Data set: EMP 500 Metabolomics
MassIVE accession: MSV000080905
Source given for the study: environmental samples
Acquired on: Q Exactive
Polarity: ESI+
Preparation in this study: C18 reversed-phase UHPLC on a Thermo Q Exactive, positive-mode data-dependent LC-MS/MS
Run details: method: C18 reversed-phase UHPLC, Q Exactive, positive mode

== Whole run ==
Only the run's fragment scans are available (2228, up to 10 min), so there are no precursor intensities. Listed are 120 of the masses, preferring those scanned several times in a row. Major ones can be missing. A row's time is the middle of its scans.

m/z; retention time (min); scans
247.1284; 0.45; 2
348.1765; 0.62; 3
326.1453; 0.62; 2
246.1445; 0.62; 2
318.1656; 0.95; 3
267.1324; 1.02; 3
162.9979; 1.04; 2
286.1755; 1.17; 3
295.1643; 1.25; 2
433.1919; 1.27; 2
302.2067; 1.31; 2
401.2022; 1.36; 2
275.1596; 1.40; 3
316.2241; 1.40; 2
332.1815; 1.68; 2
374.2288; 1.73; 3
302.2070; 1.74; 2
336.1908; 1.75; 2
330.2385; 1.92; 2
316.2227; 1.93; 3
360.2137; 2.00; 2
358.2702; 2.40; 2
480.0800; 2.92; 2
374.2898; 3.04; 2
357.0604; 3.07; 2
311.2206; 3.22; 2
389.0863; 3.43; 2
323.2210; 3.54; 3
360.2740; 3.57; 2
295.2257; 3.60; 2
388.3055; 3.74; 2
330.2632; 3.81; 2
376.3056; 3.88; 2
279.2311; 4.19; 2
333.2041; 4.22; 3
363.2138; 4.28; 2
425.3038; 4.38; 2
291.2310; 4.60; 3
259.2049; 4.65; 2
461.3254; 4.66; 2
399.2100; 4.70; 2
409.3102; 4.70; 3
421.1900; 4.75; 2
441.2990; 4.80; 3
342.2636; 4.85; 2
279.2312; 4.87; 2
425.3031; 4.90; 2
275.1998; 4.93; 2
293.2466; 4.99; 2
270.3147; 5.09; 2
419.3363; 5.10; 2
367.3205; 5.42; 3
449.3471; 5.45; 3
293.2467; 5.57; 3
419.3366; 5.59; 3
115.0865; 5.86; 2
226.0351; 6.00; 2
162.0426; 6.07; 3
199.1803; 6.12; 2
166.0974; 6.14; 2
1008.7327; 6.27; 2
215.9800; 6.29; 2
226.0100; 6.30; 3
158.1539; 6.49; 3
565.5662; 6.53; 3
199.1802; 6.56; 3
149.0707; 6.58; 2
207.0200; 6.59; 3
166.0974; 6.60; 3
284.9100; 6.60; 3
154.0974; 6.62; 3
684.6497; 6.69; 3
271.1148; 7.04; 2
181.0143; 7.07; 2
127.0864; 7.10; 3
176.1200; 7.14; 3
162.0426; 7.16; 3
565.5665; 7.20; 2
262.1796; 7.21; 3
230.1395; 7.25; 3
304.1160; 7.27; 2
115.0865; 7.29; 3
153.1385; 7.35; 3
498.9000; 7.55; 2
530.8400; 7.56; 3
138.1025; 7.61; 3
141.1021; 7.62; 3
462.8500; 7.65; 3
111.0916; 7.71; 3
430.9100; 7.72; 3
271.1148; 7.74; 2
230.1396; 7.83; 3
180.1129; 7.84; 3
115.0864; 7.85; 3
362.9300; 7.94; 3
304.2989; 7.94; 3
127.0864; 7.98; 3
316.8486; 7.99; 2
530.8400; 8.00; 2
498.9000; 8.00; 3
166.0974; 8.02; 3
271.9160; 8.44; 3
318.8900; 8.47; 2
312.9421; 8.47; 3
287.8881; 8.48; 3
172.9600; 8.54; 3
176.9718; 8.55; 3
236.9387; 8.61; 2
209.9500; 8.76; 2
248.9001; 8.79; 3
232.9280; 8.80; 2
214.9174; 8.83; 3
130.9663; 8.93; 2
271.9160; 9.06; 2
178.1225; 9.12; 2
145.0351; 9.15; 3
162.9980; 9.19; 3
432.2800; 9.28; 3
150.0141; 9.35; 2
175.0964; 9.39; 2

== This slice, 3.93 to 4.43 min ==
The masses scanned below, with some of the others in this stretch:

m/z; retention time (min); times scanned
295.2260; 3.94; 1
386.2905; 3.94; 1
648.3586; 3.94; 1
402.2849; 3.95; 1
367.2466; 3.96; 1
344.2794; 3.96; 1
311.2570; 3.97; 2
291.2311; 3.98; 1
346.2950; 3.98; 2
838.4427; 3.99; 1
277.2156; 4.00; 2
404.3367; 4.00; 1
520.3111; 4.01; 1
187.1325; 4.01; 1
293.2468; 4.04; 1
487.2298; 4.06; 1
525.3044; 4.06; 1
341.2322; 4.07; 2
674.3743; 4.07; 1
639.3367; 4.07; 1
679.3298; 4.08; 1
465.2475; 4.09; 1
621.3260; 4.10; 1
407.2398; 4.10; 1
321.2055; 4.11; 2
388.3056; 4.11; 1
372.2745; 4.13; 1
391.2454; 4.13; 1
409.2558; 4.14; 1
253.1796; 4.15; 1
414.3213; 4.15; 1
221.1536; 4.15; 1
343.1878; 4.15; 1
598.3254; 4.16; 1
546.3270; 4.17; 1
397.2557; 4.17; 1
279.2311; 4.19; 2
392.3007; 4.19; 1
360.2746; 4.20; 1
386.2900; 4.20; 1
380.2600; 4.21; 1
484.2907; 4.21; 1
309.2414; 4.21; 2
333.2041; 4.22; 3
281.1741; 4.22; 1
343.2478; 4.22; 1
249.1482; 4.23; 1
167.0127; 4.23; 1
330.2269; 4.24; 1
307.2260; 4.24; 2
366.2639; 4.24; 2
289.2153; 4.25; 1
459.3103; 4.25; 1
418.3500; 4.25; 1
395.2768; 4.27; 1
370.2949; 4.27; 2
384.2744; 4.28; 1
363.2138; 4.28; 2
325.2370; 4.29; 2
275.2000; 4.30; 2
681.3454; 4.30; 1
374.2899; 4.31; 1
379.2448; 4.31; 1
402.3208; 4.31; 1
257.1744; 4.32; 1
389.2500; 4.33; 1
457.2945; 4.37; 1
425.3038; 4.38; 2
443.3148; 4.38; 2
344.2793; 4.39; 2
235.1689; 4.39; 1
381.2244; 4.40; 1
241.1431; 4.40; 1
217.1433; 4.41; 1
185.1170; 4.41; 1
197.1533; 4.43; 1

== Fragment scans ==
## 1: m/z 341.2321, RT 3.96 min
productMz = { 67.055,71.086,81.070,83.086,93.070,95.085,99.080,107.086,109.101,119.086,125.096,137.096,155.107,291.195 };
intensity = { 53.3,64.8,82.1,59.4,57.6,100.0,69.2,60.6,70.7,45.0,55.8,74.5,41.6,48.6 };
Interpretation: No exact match. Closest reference: FA 18:3;O ([M+H]+ 295.2268), shifted by +46.0055 (+CH2O2). (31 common, 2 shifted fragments) Likely C19H32O5, observed as [M+H]+. The formula is firmer than the structure.
Peak formulas, by exact mass: 67.055 = C5H7+; 71.086 = C5H11+; 81.070 = C6H9+; 83.086 = C6H11+; 93.070 = C7H9+; 95.085 = C7H11+; 99.080 = C6H11O+; 107.086 = C8H11+; 109.101 = C8H13+; 119.086 = C9H11+; 125.096 = C8H13O+; 137.096 = C9H13O+; 155.107 = C9H15O2+

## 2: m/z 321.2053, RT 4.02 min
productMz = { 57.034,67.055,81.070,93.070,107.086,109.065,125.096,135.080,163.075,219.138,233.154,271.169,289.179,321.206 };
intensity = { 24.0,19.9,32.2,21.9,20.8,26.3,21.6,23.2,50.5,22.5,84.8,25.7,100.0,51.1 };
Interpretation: The ion is C19H29O4+.
Peak formulas, by exact mass: 57.034 = C3H5O+; 67.055 = C5H7+; 81.070 = C6H9+; 93.070 = C7H9+; 107.086 = C8H11+; 109.065 = C7H9O+; 125.096 = C8H13O+; 135.080 = C9H11O+; 163.075 = C10H11O2+; 219.138 = C14H19O2+; 233.154 = C15H21O2+ loss of C4H8O2; 271.169 = C18H23O2+; 289.179 = C18H25O3+ loss of CH4O; 321.206 = C19H29O4+ precursor

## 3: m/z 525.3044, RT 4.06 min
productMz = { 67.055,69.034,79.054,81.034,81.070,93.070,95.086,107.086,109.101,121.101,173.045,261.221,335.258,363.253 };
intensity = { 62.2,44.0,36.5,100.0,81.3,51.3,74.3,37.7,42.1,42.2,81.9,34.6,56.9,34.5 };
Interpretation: Candidate ion formulas, none certain: C28H45O9+, score 0.83. If C28H45O9+: assigned ions: 363.253 C22H35O4+, 335.258 C21H35O3+, 261.221 C18H29O+, 173.045 C7H9O5+, 121.101 C9H13+, 109.101 C8H13+, 107.086 C8H11+, 95.086 C7H11+, 93.070 C7H9+, 81.070 C6H9+, 81.034 C5H5O+, 79.054 C6H7+, 69.034 C4H5O+, 67.055 C5H7+. Precursor loses C6H10O5 to 363.253.

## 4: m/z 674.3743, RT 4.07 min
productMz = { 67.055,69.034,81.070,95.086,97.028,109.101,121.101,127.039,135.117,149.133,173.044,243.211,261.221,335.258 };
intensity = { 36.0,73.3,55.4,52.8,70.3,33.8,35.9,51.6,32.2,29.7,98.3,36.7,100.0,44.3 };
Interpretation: C33H56NO13+; most likely C33H52O13 as [M+NH4]+. No structure assigned.
Peak formulas, by exact mass: 67.055 = C5H7+; 69.034 = C4H5O+; 81.070 = C6H9+; 95.086 = C7H11+; 97.028 = C5H5O2+; 109.101 = C8H13+; 121.101 = C9H13+; 127.039 = C6H7O3+; 135.117 = C10H15+; 149.133 = C11H17+; 173.044 = C7H9O5+; 243.211 = C18H27+; 261.221 = C18H29O+; 335.258 = C21H35O3+

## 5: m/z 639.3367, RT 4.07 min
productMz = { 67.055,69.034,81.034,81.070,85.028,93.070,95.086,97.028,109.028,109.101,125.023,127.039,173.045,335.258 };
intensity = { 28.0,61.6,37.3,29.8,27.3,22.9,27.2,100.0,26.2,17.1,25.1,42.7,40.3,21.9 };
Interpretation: Appears at about the same time as scan 4, and together they fit one molecule, C33H52O13, as [M+NH4]+ there and [M+H-H2O]+ here. Without that clue: Tentative composition C31H52NaO12+.
Peak formulas, by exact mass: 67.055 = C5H7+; 69.034 = C4H5O+; 81.034 = C5H5O+; 81.070 = C6H9+; 85.028 = C4H5O2+; 93.070 = C7H9+; 95.086 = C7H11+; 97.028 = C5H5O2+; 109.028 = C6H5O2+; 109.101 = C8H13+; 125.023 = C6H5O3+; 127.039 = C6H7O3+; 173.045 = C7H9O5+; 335.258 = C21H35O3+

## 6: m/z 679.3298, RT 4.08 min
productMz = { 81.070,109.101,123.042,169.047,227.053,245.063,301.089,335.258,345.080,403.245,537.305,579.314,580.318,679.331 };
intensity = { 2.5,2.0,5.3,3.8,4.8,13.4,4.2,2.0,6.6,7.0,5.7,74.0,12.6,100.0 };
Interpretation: Elutes with scan 4, and the two masses fit one molecule, C33H52O13, as [M+NH4]+ there and [M+Na]+ here. So this ion is probably C33H52NaO13+.
Peak formulas, by exact mass: 123.042 = C5H8NaO2+; 169.047 = C6H10NaO4+; 227.053 = C8H12NaO6+; 245.063 = C8H14NaO7+; 301.089 = C11H18NaO8+; 403.245 = C22H36NaO5+; 679.331 = C33H52NaO13+ precursor

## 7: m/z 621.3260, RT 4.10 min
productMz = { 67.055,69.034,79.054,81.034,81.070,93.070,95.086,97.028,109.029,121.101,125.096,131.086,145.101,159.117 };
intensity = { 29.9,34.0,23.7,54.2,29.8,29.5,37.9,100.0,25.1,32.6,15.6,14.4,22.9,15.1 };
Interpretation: Appears at about the same time as scan 4, and together they fit one molecule, C33H52O13, as [M+NH4]+ there and [M+H-2H2O]+ here. That would make the ion C33H49O11+.
Peak formulas, by exact mass: 67.055 = C5H7+; 69.034 = C4H5O+; 79.054 = C6H7+; 81.034 = C5H5O+; 81.070 = C6H9+; 93.070 = C7H9+; 95.086 = C7H11+; 97.028 = C5H5O2+; 109.029 = C6H5O2+; 121.101 = C9H13+; 125.096 = C8H13O+; 131.086 = C10H11+; 145.101 = C11H13+; 159.117 = C12H15+

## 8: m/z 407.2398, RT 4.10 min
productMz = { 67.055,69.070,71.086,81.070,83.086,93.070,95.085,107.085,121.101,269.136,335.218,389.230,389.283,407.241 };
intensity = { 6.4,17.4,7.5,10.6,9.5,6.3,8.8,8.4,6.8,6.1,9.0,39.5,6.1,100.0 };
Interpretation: Tentative composition C21H36NaO6+.
Peak formulas, by exact mass: 67.055 = C5H7+; 69.070 = C5H9+; 71.086 = C5H11+; 81.070 = C6H9+; 83.086 = C6H11+; 93.070 = C7H9+; 95.085 = C7H11+; 107.085 = C8H11+; 121.101 = C9H13+; 269.136 = C12H22NaO5+; 335.218 = C18H32NaO4+ loss of C3H4O2; 389.230 = C21H34NaO5+ loss of H2O; 407.241 = C21H36NaO6+ precursor

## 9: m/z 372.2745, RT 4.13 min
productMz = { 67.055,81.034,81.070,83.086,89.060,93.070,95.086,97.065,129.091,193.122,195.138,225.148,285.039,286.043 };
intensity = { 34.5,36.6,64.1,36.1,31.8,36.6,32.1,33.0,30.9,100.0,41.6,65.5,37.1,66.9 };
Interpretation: C20H38NO5+; most likely C20H34O5 as [M+NH4]+. No structure assigned.
Peak formulas, by exact mass: 67.055 = C5H7+; 81.034 = C5H5O+; 81.070 = C6H9+; 83.086 = C6H11+; 93.070 = C7H9+; 95.086 = C7H11+; 97.065 = C6H9O+; 129.091 = C7H13O2+; 193.122 = C12H17O2+; 195.138 = C12H19O2+; 225.148 = C13H21O3+

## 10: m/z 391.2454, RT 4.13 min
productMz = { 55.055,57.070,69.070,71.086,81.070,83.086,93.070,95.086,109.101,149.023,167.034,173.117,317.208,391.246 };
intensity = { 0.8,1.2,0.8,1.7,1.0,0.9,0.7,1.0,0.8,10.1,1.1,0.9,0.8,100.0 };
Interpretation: C21H36NaO5+; most likely C21H36O5 as [M+Na]+. No structure assigned.
Peak formulas, by exact mass: 55.055 = C4H7+; 57.070 = C4H9+; 69.070 = C5H9+; 71.086 = C5H11+; 81.070 = C6H9+; 83.086 = C6H11+; 93.070 = C7H9+; 95.086 = C7H11+; 109.101 = C8H13+; 149.023 = C8H5O3+; 167.034 = C8H7O4+; 173.117 = C9H17O3+; 317.208 = C18H30NaO3+ loss of C3H6O2; 391.246 = C21H36NaO5+ precursor

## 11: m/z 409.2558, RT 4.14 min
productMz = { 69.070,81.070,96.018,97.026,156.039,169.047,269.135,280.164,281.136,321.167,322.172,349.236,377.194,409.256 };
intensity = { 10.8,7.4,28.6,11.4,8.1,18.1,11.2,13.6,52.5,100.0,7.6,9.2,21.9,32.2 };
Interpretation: Tentative composition C21H38NaO6+. Another ion of the same compound would help confirm this.
Peak formulas, by exact mass: 69.070 = C5H9+; 81.070 = C6H9+; 97.026 = C3H6NaO2+; 169.047 = C6H10NaO4+; 269.135 = C12H22NaO5+; 281.136 = C13H22NaO5+; 321.167 = C16H26NaO5+ loss of C5H12O; 409.256 = C21H38NaO6+ precursor

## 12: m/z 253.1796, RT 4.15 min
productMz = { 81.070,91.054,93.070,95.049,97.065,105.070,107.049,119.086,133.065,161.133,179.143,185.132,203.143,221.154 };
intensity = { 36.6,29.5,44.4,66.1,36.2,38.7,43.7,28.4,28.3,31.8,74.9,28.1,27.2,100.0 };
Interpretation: C15H25O3+; most likely C15H24O3 as [M+H]+. No structure assigned.
Peak formulas, by exact mass: 81.070 = C6H9+; 91.054 = C7H7+; 93.070 = C7H9+; 95.049 = C6H7O+; 97.065 = C6H9O+; 105.070 = C8H9+; 107.049 = C7H7O+; 119.086 = C9H11+; 133.065 = C9H9O+; 161.133 = C12H17+ loss of C3H8O3; 179.143 = C12H19O+ loss of C3H6O2; 185.132 = C14H17+; 203.143 = C14H19O+; 221.154 = C14H21O2+ loss of CH4O

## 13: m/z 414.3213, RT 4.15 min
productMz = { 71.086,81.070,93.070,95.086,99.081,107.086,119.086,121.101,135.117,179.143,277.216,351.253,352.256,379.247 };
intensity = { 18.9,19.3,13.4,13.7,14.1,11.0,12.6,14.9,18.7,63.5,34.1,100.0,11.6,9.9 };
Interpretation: C23H44NO5+; most likely C23H40O5 as [M+NH4]+. No structure assigned.
Peak formulas, by exact mass: 71.086 = C5H11+; 81.070 = C6H9+; 93.070 = C7H9+; 95.086 = C7H11+; 99.081 = C6H11O+; 107.086 = C8H11+; 119.086 = C9H11+; 121.101 = C9H13+; 135.117 = C10H15+; 179.143 = C12H19O+; 351.253 = C21H35O4+

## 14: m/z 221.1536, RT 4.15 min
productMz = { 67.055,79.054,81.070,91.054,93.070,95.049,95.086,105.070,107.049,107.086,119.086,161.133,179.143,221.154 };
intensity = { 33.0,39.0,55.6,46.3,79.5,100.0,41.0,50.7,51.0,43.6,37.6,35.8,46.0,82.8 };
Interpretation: The ion is C14H21O2+.
Peak formulas, by exact mass: 67.055 = C5H7+; 79.054 = C6H7+; 81.070 = C6H9+; 91.054 = C7H7+; 93.070 = C7H9+; 95.049 = C6H7O+; 95.086 = C7H11+; 105.070 = C8H9+; 107.049 = C7H7O+; 107.086 = C8H11+; 119.086 = C9H11+; 161.133 = C12H17+ loss of C2H4O2; 179.143 = C12H19O+ loss of C2H2O; 221.154 = C14H21O2+ precursor

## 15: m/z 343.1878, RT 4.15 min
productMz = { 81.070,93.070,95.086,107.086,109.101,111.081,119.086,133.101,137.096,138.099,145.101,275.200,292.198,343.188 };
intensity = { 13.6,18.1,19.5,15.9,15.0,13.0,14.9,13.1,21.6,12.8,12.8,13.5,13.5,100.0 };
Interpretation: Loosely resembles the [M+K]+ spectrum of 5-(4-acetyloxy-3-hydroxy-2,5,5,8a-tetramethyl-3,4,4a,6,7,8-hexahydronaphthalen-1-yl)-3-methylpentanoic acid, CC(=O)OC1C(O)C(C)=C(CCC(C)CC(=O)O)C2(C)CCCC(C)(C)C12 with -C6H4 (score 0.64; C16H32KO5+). By mass alone: 145.101 C11H13+, 137.096 C9H13O+, 133.101 C10H13+, 119.086 C9H11+, 111.081 C7H11O+, 109.101 C8H13+, 107.086 C8H11+, 95.086 C7H11+, 93.070 C7H9+, 81.070 C6H9+.

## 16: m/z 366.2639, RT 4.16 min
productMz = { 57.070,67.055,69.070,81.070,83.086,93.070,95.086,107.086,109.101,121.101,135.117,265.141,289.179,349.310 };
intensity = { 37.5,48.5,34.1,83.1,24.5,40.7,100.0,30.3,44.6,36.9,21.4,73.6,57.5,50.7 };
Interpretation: C21H36NO4+; most likely C21H32O4 as [M+NH4]+. No structure assigned.
Peak formulas, by exact mass: 57.070 = C4H9+; 67.055 = C5H7+; 69.070 = C5H9+; 81.070 = C6H9+; 83.086 = C6H11+; 93.070 = C7H9+; 95.086 = C7H11+; 107.086 = C8H11+; 109.101 = C8H13+; 121.101 = C9H13+; 135.117 = C10H15+; 289.179 = C18H25O3+

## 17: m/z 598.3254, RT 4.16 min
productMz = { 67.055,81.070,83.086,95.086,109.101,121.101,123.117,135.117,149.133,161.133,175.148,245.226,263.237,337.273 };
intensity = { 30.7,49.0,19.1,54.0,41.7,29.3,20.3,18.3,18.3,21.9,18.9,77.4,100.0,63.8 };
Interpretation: Tentatively the lipid SQMG 18:2 (C27H48O11S, [M+NH4]+).
Peak formulas, by exact mass: 67.055 = C5H7+; 81.070 = C6H9+; 83.086 = C6H11+; 95.086 = C7H11+; 109.101 = C8H13+; 121.101 = C9H13+; 123.117 = C9H15+; 135.117 = C10H15+; 149.133 = C11H17+; 161.133 = C12H17+; 175.148 = C13H19+; 245.226 = C18H29+; 263.237 = C18H31O+; 337.273 = C21H37O3+

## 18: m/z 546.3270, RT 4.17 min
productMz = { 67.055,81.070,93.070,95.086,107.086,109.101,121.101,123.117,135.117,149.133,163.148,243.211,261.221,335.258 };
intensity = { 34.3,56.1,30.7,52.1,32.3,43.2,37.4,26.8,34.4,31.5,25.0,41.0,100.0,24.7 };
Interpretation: C27H48NO10+; most likely C27H44O10 as [M+NH4]+. No structure assigned. Class: Fatty Acyls.
Structure candidates for C27H44O10 [M+NH4]+, most likely first: CCC=CCC=CCC=CCCCCCCCC(=O)OCC(O)COC1OC(C(=O)O)C(O)C(O)C1O (in silico), p=0.13; other, p=0.87
Peak formulas, by exact mass: 67.055 = C5H7+; 81.070 = C6H9+; 93.070 = C7H9+; 95.086 = C7H11+; 107.086 = C8H11+; 109.101 = C8H13+; 121.101 = C9H13+; 123.117 = C9H15+; 135.117 = C10H15+; 149.133 = C11H17+; 163.148 = C12H19+; 243.211 = C18H27+; 261.221 = C18H29O+; 335.258 = C21H35O3+

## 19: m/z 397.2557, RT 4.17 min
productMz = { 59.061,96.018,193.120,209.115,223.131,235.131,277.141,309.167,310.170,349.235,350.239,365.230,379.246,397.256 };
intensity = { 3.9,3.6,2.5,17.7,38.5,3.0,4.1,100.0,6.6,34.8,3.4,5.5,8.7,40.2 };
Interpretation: Candidate ion formulas, none certain: C20H38NaO6+, score 0.12.

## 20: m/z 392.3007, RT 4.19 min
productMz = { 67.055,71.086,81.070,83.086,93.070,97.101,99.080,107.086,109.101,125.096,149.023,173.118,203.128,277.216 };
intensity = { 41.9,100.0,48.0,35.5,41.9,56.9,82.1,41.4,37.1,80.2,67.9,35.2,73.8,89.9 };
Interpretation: C20H42NO6+; most likely C20H38O6 as [M+NH4]+. No structure assigned. This scan alone may not settle the call.
Structure candidates for C20H38O6 [M+NH4]+, most likely first: Dimethyl (+/-)-phloionate, COC(=O)CCCCCCCC(O)C(O)CCCCCCCC(=O)OC, p=0.15; other, p=0.85
Peak formulas, by exact mass: 67.055 = C5H7+; 71.086 = C5H11+; 81.070 = C6H9+; 83.086 = C6H11+; 93.070 = C7H9+; 97.101 = C7H13+; 99.080 = C6H11O+; 107.086 = C8H11+; 109.101 = C8H13+; 125.096 = C8H13O+; 173.118 = C9H17O3+; 203.128 = C10H19O4+; 277.216 = C18H29O2+

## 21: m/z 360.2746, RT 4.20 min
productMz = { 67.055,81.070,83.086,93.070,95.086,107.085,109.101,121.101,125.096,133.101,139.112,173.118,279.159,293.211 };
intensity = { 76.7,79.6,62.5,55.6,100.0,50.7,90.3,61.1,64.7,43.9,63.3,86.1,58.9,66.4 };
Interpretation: Tentatively the lipid FA 18:2;O3 methyl ester (C19H34O5, [M+NH4]+).
Peak formulas, by exact mass: 67.055 = C5H7+; 81.070 = C6H9+; 83.086 = C6H11+; 93.070 = C7H9+; 95.086 = C7H11+; 107.085 = C8H11+; 109.101 = C8H13+; 121.101 = C9H13+; 125.096 = C8H13O+; 133.101 = C10H13+; 139.112 = C9H15O+; 173.118 = C9H17O3+; 293.211 = C18H29O3+

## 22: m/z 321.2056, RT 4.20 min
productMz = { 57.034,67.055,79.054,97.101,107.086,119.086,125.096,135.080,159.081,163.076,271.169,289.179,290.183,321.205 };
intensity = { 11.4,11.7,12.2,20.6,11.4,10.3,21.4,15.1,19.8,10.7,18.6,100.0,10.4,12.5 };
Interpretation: C19H29O4+; most likely C19H28O4 as [M+H]+. No structure assigned.
Peak formulas, by exact mass: 57.034 = C3H5O+; 67.055 = C5H7+; 79.054 = C6H7+; 97.101 = C7H13+; 107.086 = C8H11+; 119.086 = C9H11+; 125.096 = C8H13O+; 135.080 = C9H11O+; 159.081 = C11H11O+; 163.076 = C10H11O2+; 271.169 = C18H23O2+; 289.179 = C18H25O3+ loss of CH4O; 321.205 = C19H29O4+ precursor

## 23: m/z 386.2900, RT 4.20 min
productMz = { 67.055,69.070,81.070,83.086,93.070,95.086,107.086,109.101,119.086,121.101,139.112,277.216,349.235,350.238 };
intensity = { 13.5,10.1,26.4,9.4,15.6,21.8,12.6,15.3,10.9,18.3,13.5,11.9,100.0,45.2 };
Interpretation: Elutes with scan 10, and the two masses fit one molecule, C21H36O5, as [M+Na]+ there and [M+NH4]+ here. So this ion is probably C21H40NO5+.
Structure candidates for C21H36O5 [M+NH4]+, most likely first: Carboprost, CCCCCC(C)(O)C=CC1C(O)CC(O)C1CC=CCCCC(=O)O, p=0.19; other, p=0.81
Peak formulas, by exact mass: 67.055 = C5H7+; 69.070 = C5H9+; 81.070 = C6H9+; 83.086 = C6H11+; 93.070 = C7H9+; 95.086 = C7H11+; 107.086 = C8H11+; 109.101 = C8H13+; 119.086 = C9H11+; 121.101 = C9H13+; 139.112 = C9H15O+; 277.216 = C18H29O2+

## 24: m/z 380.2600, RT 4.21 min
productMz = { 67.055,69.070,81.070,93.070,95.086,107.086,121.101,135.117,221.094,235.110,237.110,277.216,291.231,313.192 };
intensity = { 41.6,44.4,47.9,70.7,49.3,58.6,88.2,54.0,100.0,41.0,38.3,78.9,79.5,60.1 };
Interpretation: By mass alone: 135.117 C10H15+, 121.101 C9H13+, 107.086 C8H11+, 95.086 C7H11+, 93.070 C7H9+, 81.070 C6H9+, 69.070 C5H9+, 67.055 C5H7+.

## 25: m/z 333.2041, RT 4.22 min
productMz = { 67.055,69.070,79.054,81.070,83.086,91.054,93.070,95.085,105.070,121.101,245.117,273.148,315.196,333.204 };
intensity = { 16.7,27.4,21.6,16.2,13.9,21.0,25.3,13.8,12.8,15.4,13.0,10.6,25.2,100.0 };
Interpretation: C20H29O4+; most likely C20H28O4 as [M+H]+. No structure assigned.
Peak formulas, by exact mass: 67.055 = C5H7+; 69.070 = C5H9+; 79.054 = C6H7+; 81.070 = C6H9+; 83.086 = C6H11+; 91.054 = C7H7+; 93.070 = C7H9+; 95.085 = C7H11+; 105.070 = C8H9+; 121.101 = C9H13+; 245.117 = C15H17O3+ loss of C5H12O; 273.148 = C17H21O3+ loss of C3H8O; 315.196 = C20H27O3+ loss of H2O; 333.204 = C20H29O4+ precursor

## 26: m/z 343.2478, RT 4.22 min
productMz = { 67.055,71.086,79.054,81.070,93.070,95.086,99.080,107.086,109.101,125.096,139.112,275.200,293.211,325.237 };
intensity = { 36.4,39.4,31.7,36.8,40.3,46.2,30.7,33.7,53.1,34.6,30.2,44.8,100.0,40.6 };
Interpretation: Comes out with scan 21, and together they fit one molecule, C19H34O5, as [M+NH4]+ there and [M+H]+ here. So this ion is probably C19H35O5+.
Peak formulas, by exact mass: 67.055 = C5H7+; 71.086 = C5H11+; 79.054 = C6H7+; 81.070 = C6H9+; 93.070 = C7H9+; 95.086 = C7H11+; 99.080 = C6H11O+; 107.086 = C8H11+; 109.101 = C8H13+; 125.096 = C8H13O+; 139.112 = C9H15O+; 275.200 = C18H27O2+; 293.211 = C18H29O3+; 325.237 = C19H33O4+ loss of H2O

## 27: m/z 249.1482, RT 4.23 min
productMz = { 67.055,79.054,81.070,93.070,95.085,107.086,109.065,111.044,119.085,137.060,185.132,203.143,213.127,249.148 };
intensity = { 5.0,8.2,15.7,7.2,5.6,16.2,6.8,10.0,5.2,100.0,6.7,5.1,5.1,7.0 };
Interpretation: The ion is C15H21O3+.
Peak formulas, by exact mass: 67.055 = C5H7+; 79.054 = C6H7+; 81.070 = C6H9+; 93.070 = C7H9+; 95.085 = C7H11+; 107.086 = C8H11+; 109.065 = C7H9O+; 111.044 = C6H7O2+; 119.085 = C9H11+; 137.060 = C8H9O2+; 185.132 = C14H17+ loss of CH2O2 + H2O; 203.143 = C14H19O+ loss of CH2O2; 213.127 = C15H17O+ loss of 2 H2O; 249.148 = C15H21O3+ precursor

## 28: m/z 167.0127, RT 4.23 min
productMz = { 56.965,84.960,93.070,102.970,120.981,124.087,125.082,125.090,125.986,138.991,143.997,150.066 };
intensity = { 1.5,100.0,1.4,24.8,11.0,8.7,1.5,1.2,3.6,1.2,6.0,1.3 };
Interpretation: Likely inorganic or metal-containing ion.

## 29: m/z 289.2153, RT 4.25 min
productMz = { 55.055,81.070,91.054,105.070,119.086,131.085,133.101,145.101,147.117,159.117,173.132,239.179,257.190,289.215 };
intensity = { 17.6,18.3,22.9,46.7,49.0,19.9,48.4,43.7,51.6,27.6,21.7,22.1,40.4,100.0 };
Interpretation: The ion is C19H29O2+.
Peak formulas, by exact mass: 55.055 = C4H7+; 81.070 = C6H9+; 91.054 = C7H7+; 105.070 = C8H9+; 119.086 = C9H11+; 131.085 = C10H11+; 133.101 = C10H13+; 145.101 = C11H13+; 147.117 = C11H15+; 159.117 = C12H15+; 173.132 = C13H17+; 239.179 = C18H23+; 257.190 = C18H25O+ loss of CH4O; 289.215 = C19H29O2+ precursor

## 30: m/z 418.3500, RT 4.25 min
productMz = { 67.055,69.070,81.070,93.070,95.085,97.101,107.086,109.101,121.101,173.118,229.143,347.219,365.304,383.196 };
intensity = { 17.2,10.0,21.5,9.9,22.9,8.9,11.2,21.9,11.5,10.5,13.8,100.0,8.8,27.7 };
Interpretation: By mass alone: 173.118 C9H17O3+, 121.101 C9H13+, 109.101 C8H13+, 107.086 C8H11+, 97.101 C7H13+, 95.085 C7H11+, 93.070 C7H9+, 81.070 C6H9+, 69.070 C5H9+, 67.055 C5H7+.

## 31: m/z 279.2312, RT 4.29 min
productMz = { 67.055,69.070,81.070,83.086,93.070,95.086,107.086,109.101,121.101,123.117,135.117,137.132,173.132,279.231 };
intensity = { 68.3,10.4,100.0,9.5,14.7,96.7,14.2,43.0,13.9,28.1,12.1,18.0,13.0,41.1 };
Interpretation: The ion is C18H31O2+. Class: Fatty Acyls.
Peak formulas, by exact mass: 67.055 = C5H7+; 69.070 = C5H9+; 81.070 = C6H9+; 83.086 = C6H11+; 93.070 = C7H9+; 95.086 = C7H11+; 107.086 = C8H11+; 109.101 = C8H13+; 121.101 = C9H13+; 123.117 = C9H15+; 135.117 = C10H15+; 137.132 = C10H17+; 279.231 = C18H31O2+ precursor

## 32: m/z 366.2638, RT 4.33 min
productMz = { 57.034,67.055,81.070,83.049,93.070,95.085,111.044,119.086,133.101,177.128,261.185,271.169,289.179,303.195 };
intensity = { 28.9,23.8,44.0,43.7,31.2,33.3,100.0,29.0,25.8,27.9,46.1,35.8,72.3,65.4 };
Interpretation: The ion is C21H36NO4+.
Peak formulas, by exact mass: 57.034 = C3H5O+; 67.055 = C5H7+; 81.070 = C6H9+; 83.049 = C5H7O+; 93.070 = C7H9+; 95.085 = C7H11+; 111.044 = C6H7O2+; 119.086 = C9H11+; 133.101 = C10H13+; 177.128 = C12H17O+; 261.185 = C17H25O2+; 271.169 = C18H23O2+; 289.179 = C18H25O3+; 303.195 = C19H27O3+

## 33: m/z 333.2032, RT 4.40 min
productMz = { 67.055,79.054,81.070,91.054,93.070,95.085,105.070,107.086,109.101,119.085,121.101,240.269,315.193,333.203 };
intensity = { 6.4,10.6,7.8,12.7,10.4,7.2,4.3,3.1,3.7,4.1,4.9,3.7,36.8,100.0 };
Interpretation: C18H30NaO4+; most likely C18H30O4 as [M+Na]+. No structure assigned.
Peak formulas, by exact mass: 67.055 = C5H7+; 79.054 = C6H7+; 81.070 = C6H9+; 91.054 = C7H7+; 93.070 = C7H9+; 95.085 = C7H11+; 105.070 = C8H9+; 107.086 = C8H11+; 109.101 = C8H13+; 119.085 = C9H11+; 121.101 = C9H13+; 315.193 = C18H28NaO3+ loss of H2O; 333.203 = C18H30NaO4+ precursor

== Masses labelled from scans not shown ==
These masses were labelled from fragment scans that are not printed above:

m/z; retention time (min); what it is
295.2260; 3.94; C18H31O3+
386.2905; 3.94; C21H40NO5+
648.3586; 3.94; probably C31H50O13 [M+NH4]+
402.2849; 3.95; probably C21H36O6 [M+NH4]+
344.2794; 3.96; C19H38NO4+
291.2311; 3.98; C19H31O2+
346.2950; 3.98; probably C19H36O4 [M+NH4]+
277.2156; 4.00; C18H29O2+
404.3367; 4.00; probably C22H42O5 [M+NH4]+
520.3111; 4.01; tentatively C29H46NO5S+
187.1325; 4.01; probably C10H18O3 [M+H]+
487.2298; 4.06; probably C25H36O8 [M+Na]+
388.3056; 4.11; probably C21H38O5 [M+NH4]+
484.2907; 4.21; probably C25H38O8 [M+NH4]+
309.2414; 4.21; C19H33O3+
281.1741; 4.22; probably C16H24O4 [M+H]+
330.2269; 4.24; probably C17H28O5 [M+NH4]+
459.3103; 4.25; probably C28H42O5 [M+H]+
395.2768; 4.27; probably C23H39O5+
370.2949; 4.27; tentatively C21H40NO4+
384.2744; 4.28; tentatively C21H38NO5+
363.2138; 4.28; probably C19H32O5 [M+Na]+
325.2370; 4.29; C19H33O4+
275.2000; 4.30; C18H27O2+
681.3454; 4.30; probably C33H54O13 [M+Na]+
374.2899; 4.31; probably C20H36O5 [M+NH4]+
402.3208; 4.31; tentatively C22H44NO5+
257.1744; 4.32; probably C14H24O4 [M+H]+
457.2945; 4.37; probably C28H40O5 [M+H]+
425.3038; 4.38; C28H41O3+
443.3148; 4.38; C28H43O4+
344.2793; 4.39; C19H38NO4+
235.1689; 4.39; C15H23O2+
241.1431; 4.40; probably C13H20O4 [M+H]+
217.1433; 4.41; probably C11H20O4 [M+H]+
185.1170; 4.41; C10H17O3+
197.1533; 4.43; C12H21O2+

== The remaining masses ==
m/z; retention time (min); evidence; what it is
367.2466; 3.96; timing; probably [M+H-H2O]+ of the molecule that gives 402.2849 (C21H36O6)
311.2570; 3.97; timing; probably [M+H-H2O]+ of the molecule that gives 346.2950 (C19H36O4)
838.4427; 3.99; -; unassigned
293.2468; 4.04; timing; probably [M+H-2H2O]+ of the molecule that gives 346.2950 (C19H36O4)
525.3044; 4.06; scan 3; unassigned
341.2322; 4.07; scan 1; probably C19H32O5 [M+H]+
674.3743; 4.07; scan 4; probably C33H52O13 [M+NH4]+
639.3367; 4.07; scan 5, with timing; tentatively C31H52NaO12+, though it may just be [M+H-H2O]+ of the molecule that gives 674.3743 (C33H52O13)
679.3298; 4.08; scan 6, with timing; probably [M+Na]+ of the molecule that gives 674.3743 (C33H52O13)
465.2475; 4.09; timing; probably [M+H]+ of the molecule that gives 487.2298 (C25H36O8)
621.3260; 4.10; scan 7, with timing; probably [M+H-2H2O]+ of the molecule that gives 674.3743 (C33H52O13)
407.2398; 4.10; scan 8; tentatively C21H36NaO6+
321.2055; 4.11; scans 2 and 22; probably C19H28O4 [M+H]+
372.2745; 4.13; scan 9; probably C20H34O5 [M+NH4]+
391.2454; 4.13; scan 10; probably C21H36O5 [M+Na]+
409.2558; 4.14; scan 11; tentatively C21H38NaO6+
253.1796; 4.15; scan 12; probably C15H24O3 [M+H]+
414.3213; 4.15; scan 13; probably C23H40O5 [M+NH4]+
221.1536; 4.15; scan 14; C14H21O2+
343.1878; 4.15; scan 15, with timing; probably [M+Na]+ of the molecule that gives 321.2055 (C19H28O4)
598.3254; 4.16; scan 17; tentatively SQMG 18:2, C27H48O11S [M+NH4]+
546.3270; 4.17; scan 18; probably C27H44O10 [M+NH4]+
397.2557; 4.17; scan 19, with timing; probably [M+Na]+ of the molecule that gives 392.3007 (C20H38O6)
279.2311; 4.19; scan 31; C18H31O2+
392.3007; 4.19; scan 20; probably C20H38O6 [M+NH4]+
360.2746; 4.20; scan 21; tentatively FA 18:2;O3 methyl ester, C19H34O5 [M+NH4]+
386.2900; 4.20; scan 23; tentatively C21H40NO5+
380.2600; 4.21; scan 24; unassigned
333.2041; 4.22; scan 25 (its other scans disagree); probably C20H28O4 [M+H]+
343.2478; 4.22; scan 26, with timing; probably [M+H]+ of the molecule that gives 360.2746 (tentatively FA 18:2;O3 methyl ester)
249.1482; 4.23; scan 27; C15H21O3+
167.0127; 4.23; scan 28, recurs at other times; probably an inorganic or metal-containing ion (perhaps background, or a peak's tail)
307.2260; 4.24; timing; probably [M+H-2H2O]+ of the molecule that gives 360.2746 (tentatively FA 18:2;O3 methyl ester)
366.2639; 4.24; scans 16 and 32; probably C21H32O4 [M+NH4]+
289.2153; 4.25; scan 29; C19H29O2+
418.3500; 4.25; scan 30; unassigned
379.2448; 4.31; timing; probably [M+Na]+ of the molecule that gives 374.2899 (C20H36O5)
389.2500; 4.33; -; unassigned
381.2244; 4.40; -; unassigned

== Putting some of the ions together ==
- At 3.95 min, 2 masses probably come from one molecule, C21H36O6: 402.2849 [M+NH4]+ and 367.2466 [M+H-H2O]+.
- At 3.98 min, 3 masses probably come from one molecule, C19H36O4: 346.2950 [M+NH4]+, 311.2570 [M+H-H2O]+ and 293.2468 [M+H-2H2O]+.
- At 4.06 min, 2 masses probably come from one molecule, C25H36O8: 487.2298 [M+Na]+ and 465.2475 [M+H]+.
- At 4.07 min, 3 masses probably come from one molecule, C33H52O13: 674.3743 [M+NH4]+, 679.3298 [M+Na]+ and 621.3260 [M+H-2H2O]+.
- At 4.11 min, 2 masses probably come from one molecule, C19H28O4: 321.2055 [M+H]+ and 343.1878 [M+Na]+.
- At 4.19 min, 2 masses probably come from one molecule, C20H38O6: 392.3007 [M+NH4]+ and 397.2557 [M+Na]+.
- At 4.20 min, 3 masses probably come from one molecule, tentatively FA 18:2;O3 methyl ester (C19H34O5): 360.2746 [M+NH4]+, 343.2478 [M+H]+ and 307.2260 [M+H-2H2O]+.
- At 4.31 min, 2 masses probably come from one molecule, C20H36O5: 374.2899 [M+NH4]+ and 379.2448 [M+Na]+.